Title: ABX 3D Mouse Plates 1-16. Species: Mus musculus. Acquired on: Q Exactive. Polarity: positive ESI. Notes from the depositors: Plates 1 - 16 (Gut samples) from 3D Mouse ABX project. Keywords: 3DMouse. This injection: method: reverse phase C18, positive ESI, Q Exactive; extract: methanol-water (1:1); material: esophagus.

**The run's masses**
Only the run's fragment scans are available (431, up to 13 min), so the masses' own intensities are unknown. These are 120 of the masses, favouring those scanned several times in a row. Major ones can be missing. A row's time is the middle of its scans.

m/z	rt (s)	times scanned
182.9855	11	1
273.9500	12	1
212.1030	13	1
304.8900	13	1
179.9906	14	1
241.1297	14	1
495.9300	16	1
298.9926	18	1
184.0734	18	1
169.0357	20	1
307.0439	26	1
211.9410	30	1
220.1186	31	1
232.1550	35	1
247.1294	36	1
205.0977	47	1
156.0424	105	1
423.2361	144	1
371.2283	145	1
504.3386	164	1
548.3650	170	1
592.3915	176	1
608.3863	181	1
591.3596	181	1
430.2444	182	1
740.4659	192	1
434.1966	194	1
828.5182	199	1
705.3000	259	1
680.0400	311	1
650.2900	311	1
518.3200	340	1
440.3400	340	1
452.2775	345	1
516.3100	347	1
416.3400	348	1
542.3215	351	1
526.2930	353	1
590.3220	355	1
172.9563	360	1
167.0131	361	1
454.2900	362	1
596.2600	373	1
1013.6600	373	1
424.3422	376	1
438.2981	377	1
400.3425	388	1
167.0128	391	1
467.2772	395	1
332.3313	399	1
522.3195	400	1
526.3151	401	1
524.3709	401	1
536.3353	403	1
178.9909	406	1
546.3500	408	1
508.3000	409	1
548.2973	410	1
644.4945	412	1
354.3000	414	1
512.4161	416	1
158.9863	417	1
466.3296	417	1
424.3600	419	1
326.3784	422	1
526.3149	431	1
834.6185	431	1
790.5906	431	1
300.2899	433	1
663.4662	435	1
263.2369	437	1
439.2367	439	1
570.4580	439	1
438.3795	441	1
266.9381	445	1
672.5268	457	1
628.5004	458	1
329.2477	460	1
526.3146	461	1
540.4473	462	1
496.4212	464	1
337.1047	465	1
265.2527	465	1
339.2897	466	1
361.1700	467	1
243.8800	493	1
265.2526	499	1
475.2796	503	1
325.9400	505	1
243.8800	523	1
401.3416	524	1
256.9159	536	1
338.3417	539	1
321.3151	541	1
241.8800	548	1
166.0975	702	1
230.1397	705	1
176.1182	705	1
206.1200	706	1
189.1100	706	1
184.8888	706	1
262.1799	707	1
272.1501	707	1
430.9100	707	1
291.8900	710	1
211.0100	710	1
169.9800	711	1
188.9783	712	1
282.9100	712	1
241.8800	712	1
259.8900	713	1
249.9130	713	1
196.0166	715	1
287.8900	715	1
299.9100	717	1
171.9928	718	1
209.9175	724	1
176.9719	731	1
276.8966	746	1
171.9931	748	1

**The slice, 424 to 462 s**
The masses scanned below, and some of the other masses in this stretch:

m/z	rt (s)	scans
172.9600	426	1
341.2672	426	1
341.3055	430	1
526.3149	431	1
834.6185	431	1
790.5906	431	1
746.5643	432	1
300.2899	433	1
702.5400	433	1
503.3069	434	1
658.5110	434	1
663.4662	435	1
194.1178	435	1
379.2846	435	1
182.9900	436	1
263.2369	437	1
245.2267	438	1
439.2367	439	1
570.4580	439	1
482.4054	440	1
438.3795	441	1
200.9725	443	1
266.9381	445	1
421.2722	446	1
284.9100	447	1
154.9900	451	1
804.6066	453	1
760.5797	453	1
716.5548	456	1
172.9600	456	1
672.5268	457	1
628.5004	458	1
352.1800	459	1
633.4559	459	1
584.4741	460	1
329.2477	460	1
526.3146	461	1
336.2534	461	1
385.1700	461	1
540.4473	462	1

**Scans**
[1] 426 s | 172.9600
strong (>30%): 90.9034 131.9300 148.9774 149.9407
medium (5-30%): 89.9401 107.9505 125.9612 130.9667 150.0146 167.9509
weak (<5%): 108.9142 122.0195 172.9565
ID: Reads as inorganic or metal-containing ion.

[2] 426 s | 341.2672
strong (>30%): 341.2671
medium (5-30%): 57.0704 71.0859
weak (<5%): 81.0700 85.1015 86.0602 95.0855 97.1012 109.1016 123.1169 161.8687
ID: [M+Na]+ of C18H38O4; a weak lead is Triethylene Glycol Monododecyl Ether, CCCCCCCCCCCCOCCOCCOCCO or something close to it. This ion alone may not settle the call.
Peak assignments:
- 57.0704 C4H9+
- 71.0859 C5H11+
- 81.0700 C6H9+
- 85.1015 C6H13+
- 95.0855 C7H11+
- 97.1012 C7H13+
- 109.1016 C8H13+
- 123.1169 C9H15+
- 341.2671 precursor

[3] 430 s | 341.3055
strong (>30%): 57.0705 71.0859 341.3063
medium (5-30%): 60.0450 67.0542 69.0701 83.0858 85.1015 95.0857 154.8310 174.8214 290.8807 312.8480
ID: Probably MG 18:0, C21H42O4, as [M+H-H2O]+.
Peak assignments:
- 57.0705 C4H9+
- 67.0542 C5H7+
- 69.0701 C5H9+
- 71.0859 C5H11+
- 83.0858 C6H11+
- 85.1015 C6H13+
- 95.0857 C7H11+
- 341.3063 precursor

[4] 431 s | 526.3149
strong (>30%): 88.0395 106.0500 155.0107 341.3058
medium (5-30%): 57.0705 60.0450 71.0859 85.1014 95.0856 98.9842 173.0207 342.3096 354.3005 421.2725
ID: Tentatively the lipid LPS 18:0 (C24H48NO9P, [M+H]+).
Peak assignments:
- 57.0705 C4H9+
- 60.0450 C2H6NO+
- 71.0859 C5H11+
- 85.1014 C6H13+
- 88.0395 C3H6NO2+
- 95.0856 C7H11+
- 98.9842 H4O4P+
- 106.0500 C3H8NO3+
- 155.0107 C3H8O5P+
- 173.0207 C3H10O6P+
- 341.3058 C21H41O3+
- 354.3005 C21H40NO3+
- 421.2725 C21H42O6P+

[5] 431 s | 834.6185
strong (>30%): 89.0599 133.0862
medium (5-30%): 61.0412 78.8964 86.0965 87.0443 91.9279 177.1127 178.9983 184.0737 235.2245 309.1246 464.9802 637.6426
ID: [M+NH4]+ of C41H84O15; a weak lead is CCCCCCCCCCCCCOCCOCCOCCOCCOCCOCCOCCOCCOCCOCCOCCOCCOCCOCCO or something close to it.
Peak assignments:
- 87.0443 C4H7O2+
- 89.0599 C4H9O2+
- 133.0862 C6H13O3+
- 177.1127 C8H17O4+

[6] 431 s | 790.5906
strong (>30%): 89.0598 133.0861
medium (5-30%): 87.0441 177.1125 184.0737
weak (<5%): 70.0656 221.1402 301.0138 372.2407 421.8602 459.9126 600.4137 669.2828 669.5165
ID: Best ion formula, uncertain: C39H84NO14+.
Peak assignments:
- 87.0441 C4H7O2+
- 89.0598 C4H9O2+
- 133.0861 C6H13O3+
- 177.1125 C8H17O4+
Ranked candidates for C39H80O14 [M+NH4]+:
- CCCCCCCCCCCCCOCCOCCOCCOCCOCCOCCOCCOCCOCCOCCOCCOCCOCCO, p=47%
- something else, p=53%

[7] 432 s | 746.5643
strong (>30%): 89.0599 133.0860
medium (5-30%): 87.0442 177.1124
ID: Ion C37H80NO13+, likely [M+NH4]+ of C37H76O13; structure open. Likely class: Organooxygen compounds.
Peak assignments:
- 87.0442 C4H7O2+
- 89.0599 C4H9O2+
- 133.0860 C6H13O3+
- 177.1124 C8H17O4+
Ranked candidates for C37H76O13 [M+NH4]+:
- CCCCCCCCCCCCCOCCOCCOCCOCCOCCOCCOCCOCCOCCOCCOCCOCCO, p=46%
- CC(C)CCCCCCCCCCOCCOCCOCCOCCOCCOCCOCCOCCOCCOCCOCCOCCO, p=4%
- something else, p=50%

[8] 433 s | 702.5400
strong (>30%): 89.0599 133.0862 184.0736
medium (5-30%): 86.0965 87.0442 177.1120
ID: Fragments with one fitting formula: 133.0862 C6H13O3+, 89.0599 C4H9O2+, 87.0442 C4H7O2+, 86.0965 C5H12N+. Commonly read as 133.0862 (polyethylene glycol unit), 89.0599 (polyethylene glycol unit), though other structures fit.

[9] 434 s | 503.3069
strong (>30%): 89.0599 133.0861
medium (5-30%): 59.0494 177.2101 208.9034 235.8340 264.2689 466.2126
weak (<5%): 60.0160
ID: Tentatively undecaethylene glycol, OCCOCCOCCOCCOCCOCCOCCOCCOCCOCCOCCO (C22H46O12, [M+H]+). Likely class: Organooxygen compounds.
Peak assignments:
- 59.0494 C3H7O+
- 89.0599 C4H9O2+
- 133.0861 C6H13O3+
Ranked candidates for C22H46O12 [M+H]+:
- undecaethylene glycol, OCCOCCOCCOCCOCCOCCOCCOCCOCCOCCOCCO, p=68%
- something else, p=32%

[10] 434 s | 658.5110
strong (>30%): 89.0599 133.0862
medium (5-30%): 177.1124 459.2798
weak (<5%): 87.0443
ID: Ion C33H72NO11+, likely [M+NH4]+ of C33H68O11; structure open. Likely class: Organooxygen compounds.
Peak assignments:
- 89.0599 C4H9O2+
- 133.0862 C6H13O3+
- 177.1124 C8H17O4+
- 459.2798 C20H43O11+
Ranked candidates for C33H68O11 [M+NH4]+:
- C13-Alcohol-10-ethoxylate, CCCCCCCCCCCCCOCCOCCOCCOCCOCCOCCOCCOCCOCCOCCO, p=23%
- CCCCCCCCCCCC(C)OCCOCCOCCOCCOCCOCCOCCOCCOCCOCCO, p=20%
- CC(C)CCCCCCCCCCOCCOCCOCCOCCOCCOCCOCCOCCOCCOCCO, p=5%
- something else, p=52%

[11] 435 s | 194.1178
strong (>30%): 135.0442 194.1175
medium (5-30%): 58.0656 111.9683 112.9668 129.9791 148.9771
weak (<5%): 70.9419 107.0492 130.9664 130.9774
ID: Ion C11H16NO2+, likely [M]+ of C11H16NO2; structure open.
Peak assignments:
- 58.0656 C3H8N+
- 135.0442 C8H7O2+
- 194.1175 precursor
Ranked candidates for C11H16NO2 [M]+:
- (4-carboxyphenyl)methyl-trimethylazanium, C[N+](C)(C)Cc1ccc(C(=O)O)cc1, p=51%
- something else, p=49%

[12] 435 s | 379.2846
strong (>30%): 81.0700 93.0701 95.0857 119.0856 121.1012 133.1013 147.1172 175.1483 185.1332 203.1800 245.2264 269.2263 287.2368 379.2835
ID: Ion C23H39O4+, likely [M+H]+ of C23H38O4; structure open. Likely class: Glycerolipids.
Peak assignments:
- 81.0700 C6H9+
- 93.0701 C7H9+
- 95.0857 C7H11+
- 119.0856 C9H11+
- 121.1012 C9H13+
- 133.1013 C10H13+
- 147.1172 C11H15+
- 175.1483 C13H19+
- 185.1332 C14H17+
- 203.1800 C15H23+
- 245.2264 C18H29+
- 269.2263 C20H29+
- 287.2368 C20H31O+
- 379.2835 precursor

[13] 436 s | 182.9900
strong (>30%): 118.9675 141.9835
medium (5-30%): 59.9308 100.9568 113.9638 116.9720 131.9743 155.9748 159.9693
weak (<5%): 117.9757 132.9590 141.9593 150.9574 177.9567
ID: Reads as inorganic or metal-containing ion.

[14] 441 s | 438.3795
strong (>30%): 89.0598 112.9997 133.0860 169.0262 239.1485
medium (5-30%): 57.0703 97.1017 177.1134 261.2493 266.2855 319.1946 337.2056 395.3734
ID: Ion C23H52NO6+, likely [M+NH4]+ of C23H48O6; structure open. Likely class: Organooxygen compounds.
Peak assignments:
- 57.0703 C4H9+
- 97.1017 C7H13+
- 239.1485 C10H23O6+
Ranked candidates for C23H48O6 [M+NH4]+:
- 2-[2-[2-[2-(2-tridecoxyethoxy)ethoxy]ethoxy]ethoxy]ethanol, CCCCCCCCCCCCCOCCOCCOCCOCCOCCO, p=18%
- CCCCCCCCCCCC(C)OCCOCCOCCOCCOCCO (in silico), p=11%
- CCCCCCCC(CCCCC)OCCOCCOCCOCCOCCO, p=3%
- something else, p=68%

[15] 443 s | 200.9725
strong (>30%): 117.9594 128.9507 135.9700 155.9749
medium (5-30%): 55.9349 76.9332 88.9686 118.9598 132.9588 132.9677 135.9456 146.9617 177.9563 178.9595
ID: Reads as inorganic or metal-containing ion.

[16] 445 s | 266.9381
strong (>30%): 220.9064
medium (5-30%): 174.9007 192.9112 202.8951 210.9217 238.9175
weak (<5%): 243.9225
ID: Reads as inorganic or metal-containing ion.

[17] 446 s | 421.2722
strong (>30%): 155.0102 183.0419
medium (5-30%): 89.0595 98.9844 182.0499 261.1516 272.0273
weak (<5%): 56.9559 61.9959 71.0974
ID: Best ion formula, uncertain: C21H42O6P+.
Peak assignments:
- 98.9844 H4O4P+
- 155.0102 C3H8O5P+
- 183.0419 C5H12O5P+

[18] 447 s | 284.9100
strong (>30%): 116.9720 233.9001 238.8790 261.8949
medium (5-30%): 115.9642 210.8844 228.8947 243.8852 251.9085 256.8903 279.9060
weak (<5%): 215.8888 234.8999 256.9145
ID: Reads as inorganic or metal-containing ion.

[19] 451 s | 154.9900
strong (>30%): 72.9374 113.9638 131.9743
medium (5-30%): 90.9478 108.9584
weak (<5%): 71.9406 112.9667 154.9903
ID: Reads as inorganic or metal-containing ion.

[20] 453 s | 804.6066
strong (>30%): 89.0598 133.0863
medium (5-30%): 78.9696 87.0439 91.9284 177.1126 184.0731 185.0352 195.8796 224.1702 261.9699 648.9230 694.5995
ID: Fragments with one fitting formula: 133.0863 C6H13O3+, 89.0598 C4H9O2+, 87.0439 C4H7O2+. Commonly read as 133.0863 (polyethylene glycol unit), 89.0598 (polyethylene glycol unit), though other structures fit.

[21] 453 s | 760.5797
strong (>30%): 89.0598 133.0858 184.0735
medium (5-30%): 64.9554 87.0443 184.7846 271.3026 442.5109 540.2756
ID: Fragments with one fitting formula: 89.0598 C4H9O2+, 87.0443 C4H7O2+. Commonly read as 89.0598 (polyethylene glycol unit), though other structures fit.

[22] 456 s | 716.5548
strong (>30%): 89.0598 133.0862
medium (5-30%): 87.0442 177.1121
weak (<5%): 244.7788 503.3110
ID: Ion C36H78NO12+, likely [M+NH4]+ of C36H74O12; structure open. Likely class: Organooxygen compounds.
Peak assignments:
- 87.0442 C4H7O2+
- 89.0598 C4H9O2+
- 133.0862 C6H13O3+
- 177.1121 C8H17O4+
Ranked candidates for C36H74O12 [M+NH4]+:
- CCCCCCCCCCCCCCOCCOCCOCCOCCOCCOCCOCCOCCOCCOCCOCCO, p=46%
- something else, p=54%

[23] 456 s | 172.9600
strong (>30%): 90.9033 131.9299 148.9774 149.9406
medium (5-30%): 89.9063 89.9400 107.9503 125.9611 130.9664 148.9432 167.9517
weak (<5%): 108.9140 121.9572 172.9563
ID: Reads as inorganic or metal-containing ion.

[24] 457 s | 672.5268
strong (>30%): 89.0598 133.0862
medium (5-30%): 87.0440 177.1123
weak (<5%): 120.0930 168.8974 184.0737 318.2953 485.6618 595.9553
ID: Ion C34H74NO11+, likely [M+NH4]+ of C34H70O11; structure open. Likely class: Organooxygen compounds.
Peak assignments:
- 87.0440 C4H7O2+
- 89.0598 C4H9O2+
- 133.0862 C6H13O3+
- 177.1123 C8H17O4+
Ranked candidates for C34H70O11 [M+NH4]+:
- CCCCCCCCCCCCCCOCCOCCOCCOCCOCCOCCOCCOCCOCCOCCO, p=28%
- CCCCCCCCCCCCC(C)OCCOCCOCCOCCOCCOCCOCCOCCOCCOCCO (in silico), p=5%
- something else, p=67%

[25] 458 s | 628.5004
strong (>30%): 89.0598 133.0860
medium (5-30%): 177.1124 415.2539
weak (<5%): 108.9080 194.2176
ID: [M+NH4]+ of C32H66O10; a weak lead is CCCCCCCCCCCCCCOCCOCCOCCOCCOCCOCCOCCOCCOCCO or something close to it. Likely class: Organooxygen compounds.
Peak assignments:
- 89.0598 C4H9O2+
- 133.0860 C6H13O3+
- 177.1124 C8H17O4+
- 415.2539 C18H39O10+

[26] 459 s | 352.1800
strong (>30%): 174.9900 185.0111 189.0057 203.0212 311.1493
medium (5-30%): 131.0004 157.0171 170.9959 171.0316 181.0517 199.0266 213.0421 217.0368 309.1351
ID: Reads as metal adduct ion.

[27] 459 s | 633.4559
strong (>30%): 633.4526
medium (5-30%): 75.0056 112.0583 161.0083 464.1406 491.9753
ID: Comes out with scan 25, and the two masses fit one molecule, C32H66O10, as [M+NH4]+ there and [M+Na]+ here. So this ion is probably C32H66NaO10+.

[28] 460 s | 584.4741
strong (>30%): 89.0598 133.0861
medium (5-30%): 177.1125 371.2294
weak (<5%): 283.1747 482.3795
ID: [M+NH4]+ of C30H62O9; a weak lead is CCCCCCCCCCCCCCOCCOCCOCCOCCOCCOCCOCCOCCO or something close to it. Likely class: Organooxygen compounds.
Peak assignments:
- 89.0598 C4H9O2+
- 133.0861 C6H13O3+
- 177.1125 C8H17O4+
- 283.1747 C12H27O7+
- 371.2294 C16H35O9+

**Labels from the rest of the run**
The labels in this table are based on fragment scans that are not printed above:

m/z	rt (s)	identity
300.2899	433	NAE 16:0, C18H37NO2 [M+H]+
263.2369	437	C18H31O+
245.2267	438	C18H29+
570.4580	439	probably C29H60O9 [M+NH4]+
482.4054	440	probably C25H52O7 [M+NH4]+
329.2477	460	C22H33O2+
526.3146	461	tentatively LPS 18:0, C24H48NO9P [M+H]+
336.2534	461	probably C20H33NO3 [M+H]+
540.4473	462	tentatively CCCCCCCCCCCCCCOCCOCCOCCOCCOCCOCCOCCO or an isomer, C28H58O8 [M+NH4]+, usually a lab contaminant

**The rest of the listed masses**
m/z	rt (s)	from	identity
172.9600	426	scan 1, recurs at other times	probably an inorganic or metal-containing ion (perhaps background, or a peak's tail)
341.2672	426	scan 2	tentatively Triethylene Glycol Monododecyl Ether or an isomer, C18H38O4 [M+Na]+, usually a lab contaminant
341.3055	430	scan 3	likely MG 18:0, C21H42O4 [M+H-H2O]+
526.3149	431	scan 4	tentatively LPS 18:0, C24H48NO9P [M+H]+
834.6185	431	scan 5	tentatively CCCCCCCCCCCCCOCCOCCOCCOCCOCCOCCOCCOCCOCCOCCOCCOCCOCCOCCO or an isomer, C41H84O15 [M+NH4]+, usually a lab contaminant
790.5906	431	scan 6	tentatively C39H84NO14+
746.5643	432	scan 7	probably C37H76O13 [M+NH4]+
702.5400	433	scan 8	unknown
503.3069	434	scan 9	tentatively undecaethylene glycol, C22H46O12 [M+H]+, usually a lab contaminant
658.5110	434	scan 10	probably C33H68O11 [M+NH4]+
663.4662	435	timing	probably [M+Na]+ of the molecule that gives 658.5110 (C33H68O11)
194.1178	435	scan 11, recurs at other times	probably C11H16NO2 [M]+ (perhaps background, or a peak's tail)
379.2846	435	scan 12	probably C23H38O4 [M+H]+
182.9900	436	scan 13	probably an inorganic or metal-containing ion
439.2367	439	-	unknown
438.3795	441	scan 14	probably C23H48O6 [M+NH4]+
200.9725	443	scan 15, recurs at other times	probably an inorganic or metal-containing ion (perhaps background, or a peak's tail)
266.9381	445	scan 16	probably an inorganic or metal-containing ion
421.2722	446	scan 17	tentatively C21H42O6P+
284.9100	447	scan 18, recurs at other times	probably an inorganic or metal-containing ion (perhaps background, or a peak's tail)
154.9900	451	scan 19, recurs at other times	probably an inorganic or metal-containing ion (perhaps background, or a peak's tail)
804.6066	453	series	probably an ethoxylated polymer, in a series with steps of C2H4O
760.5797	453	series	probably an ethoxylated polymer, in a series with steps of C2H4O
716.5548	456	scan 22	probably C36H74O12 [M+NH4]+, in a PEG-type series, so probably a contaminant
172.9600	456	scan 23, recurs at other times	probably an inorganic or metal-containing ion (perhaps background, or a peak's tail)
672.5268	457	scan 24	probably C34H70O11 [M+NH4]+, in a PEG-type series, so probably a contaminant
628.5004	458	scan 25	tentatively CCCCCCCCCCCCCCOCCOCCOCCOCCOCCOCCOCCOCCOCCO or an isomer, C32H66O10 [M+NH4]+, usually a lab contaminant
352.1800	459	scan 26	probably a metal adduct ion
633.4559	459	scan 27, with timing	probably [M+Na]+ of the molecule that gives 628.5004 (tentatively CCCCCCCCCCCCCCOCCOCCOCCOCCOCCOCCOCCOCCOCCO or an isomer), usually a lab contaminant
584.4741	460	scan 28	tentatively CCCCCCCCCCCCCCOCCOCCOCCOCCOCCOCCOCCOCCO or an isomer, C30H62O9 [M+NH4]+, usually a lab contaminant
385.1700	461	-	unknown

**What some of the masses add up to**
- At 434 s, 2 masses probably come from one molecule, C33H68O11: 658.5110 [M+NH4]+ and 663.4662 [M+Na]+.
- At 458 s, 2 masses probably come from one molecule, tentatively CCCCCCCCCCCCCCOCCOCCOCCOCCOCCOCCOCCOCCOCCO or an isomer (C32H66O10), usually a lab contaminant: 628.5004 [M+NH4]+ and 633.4559 [M+Na]+.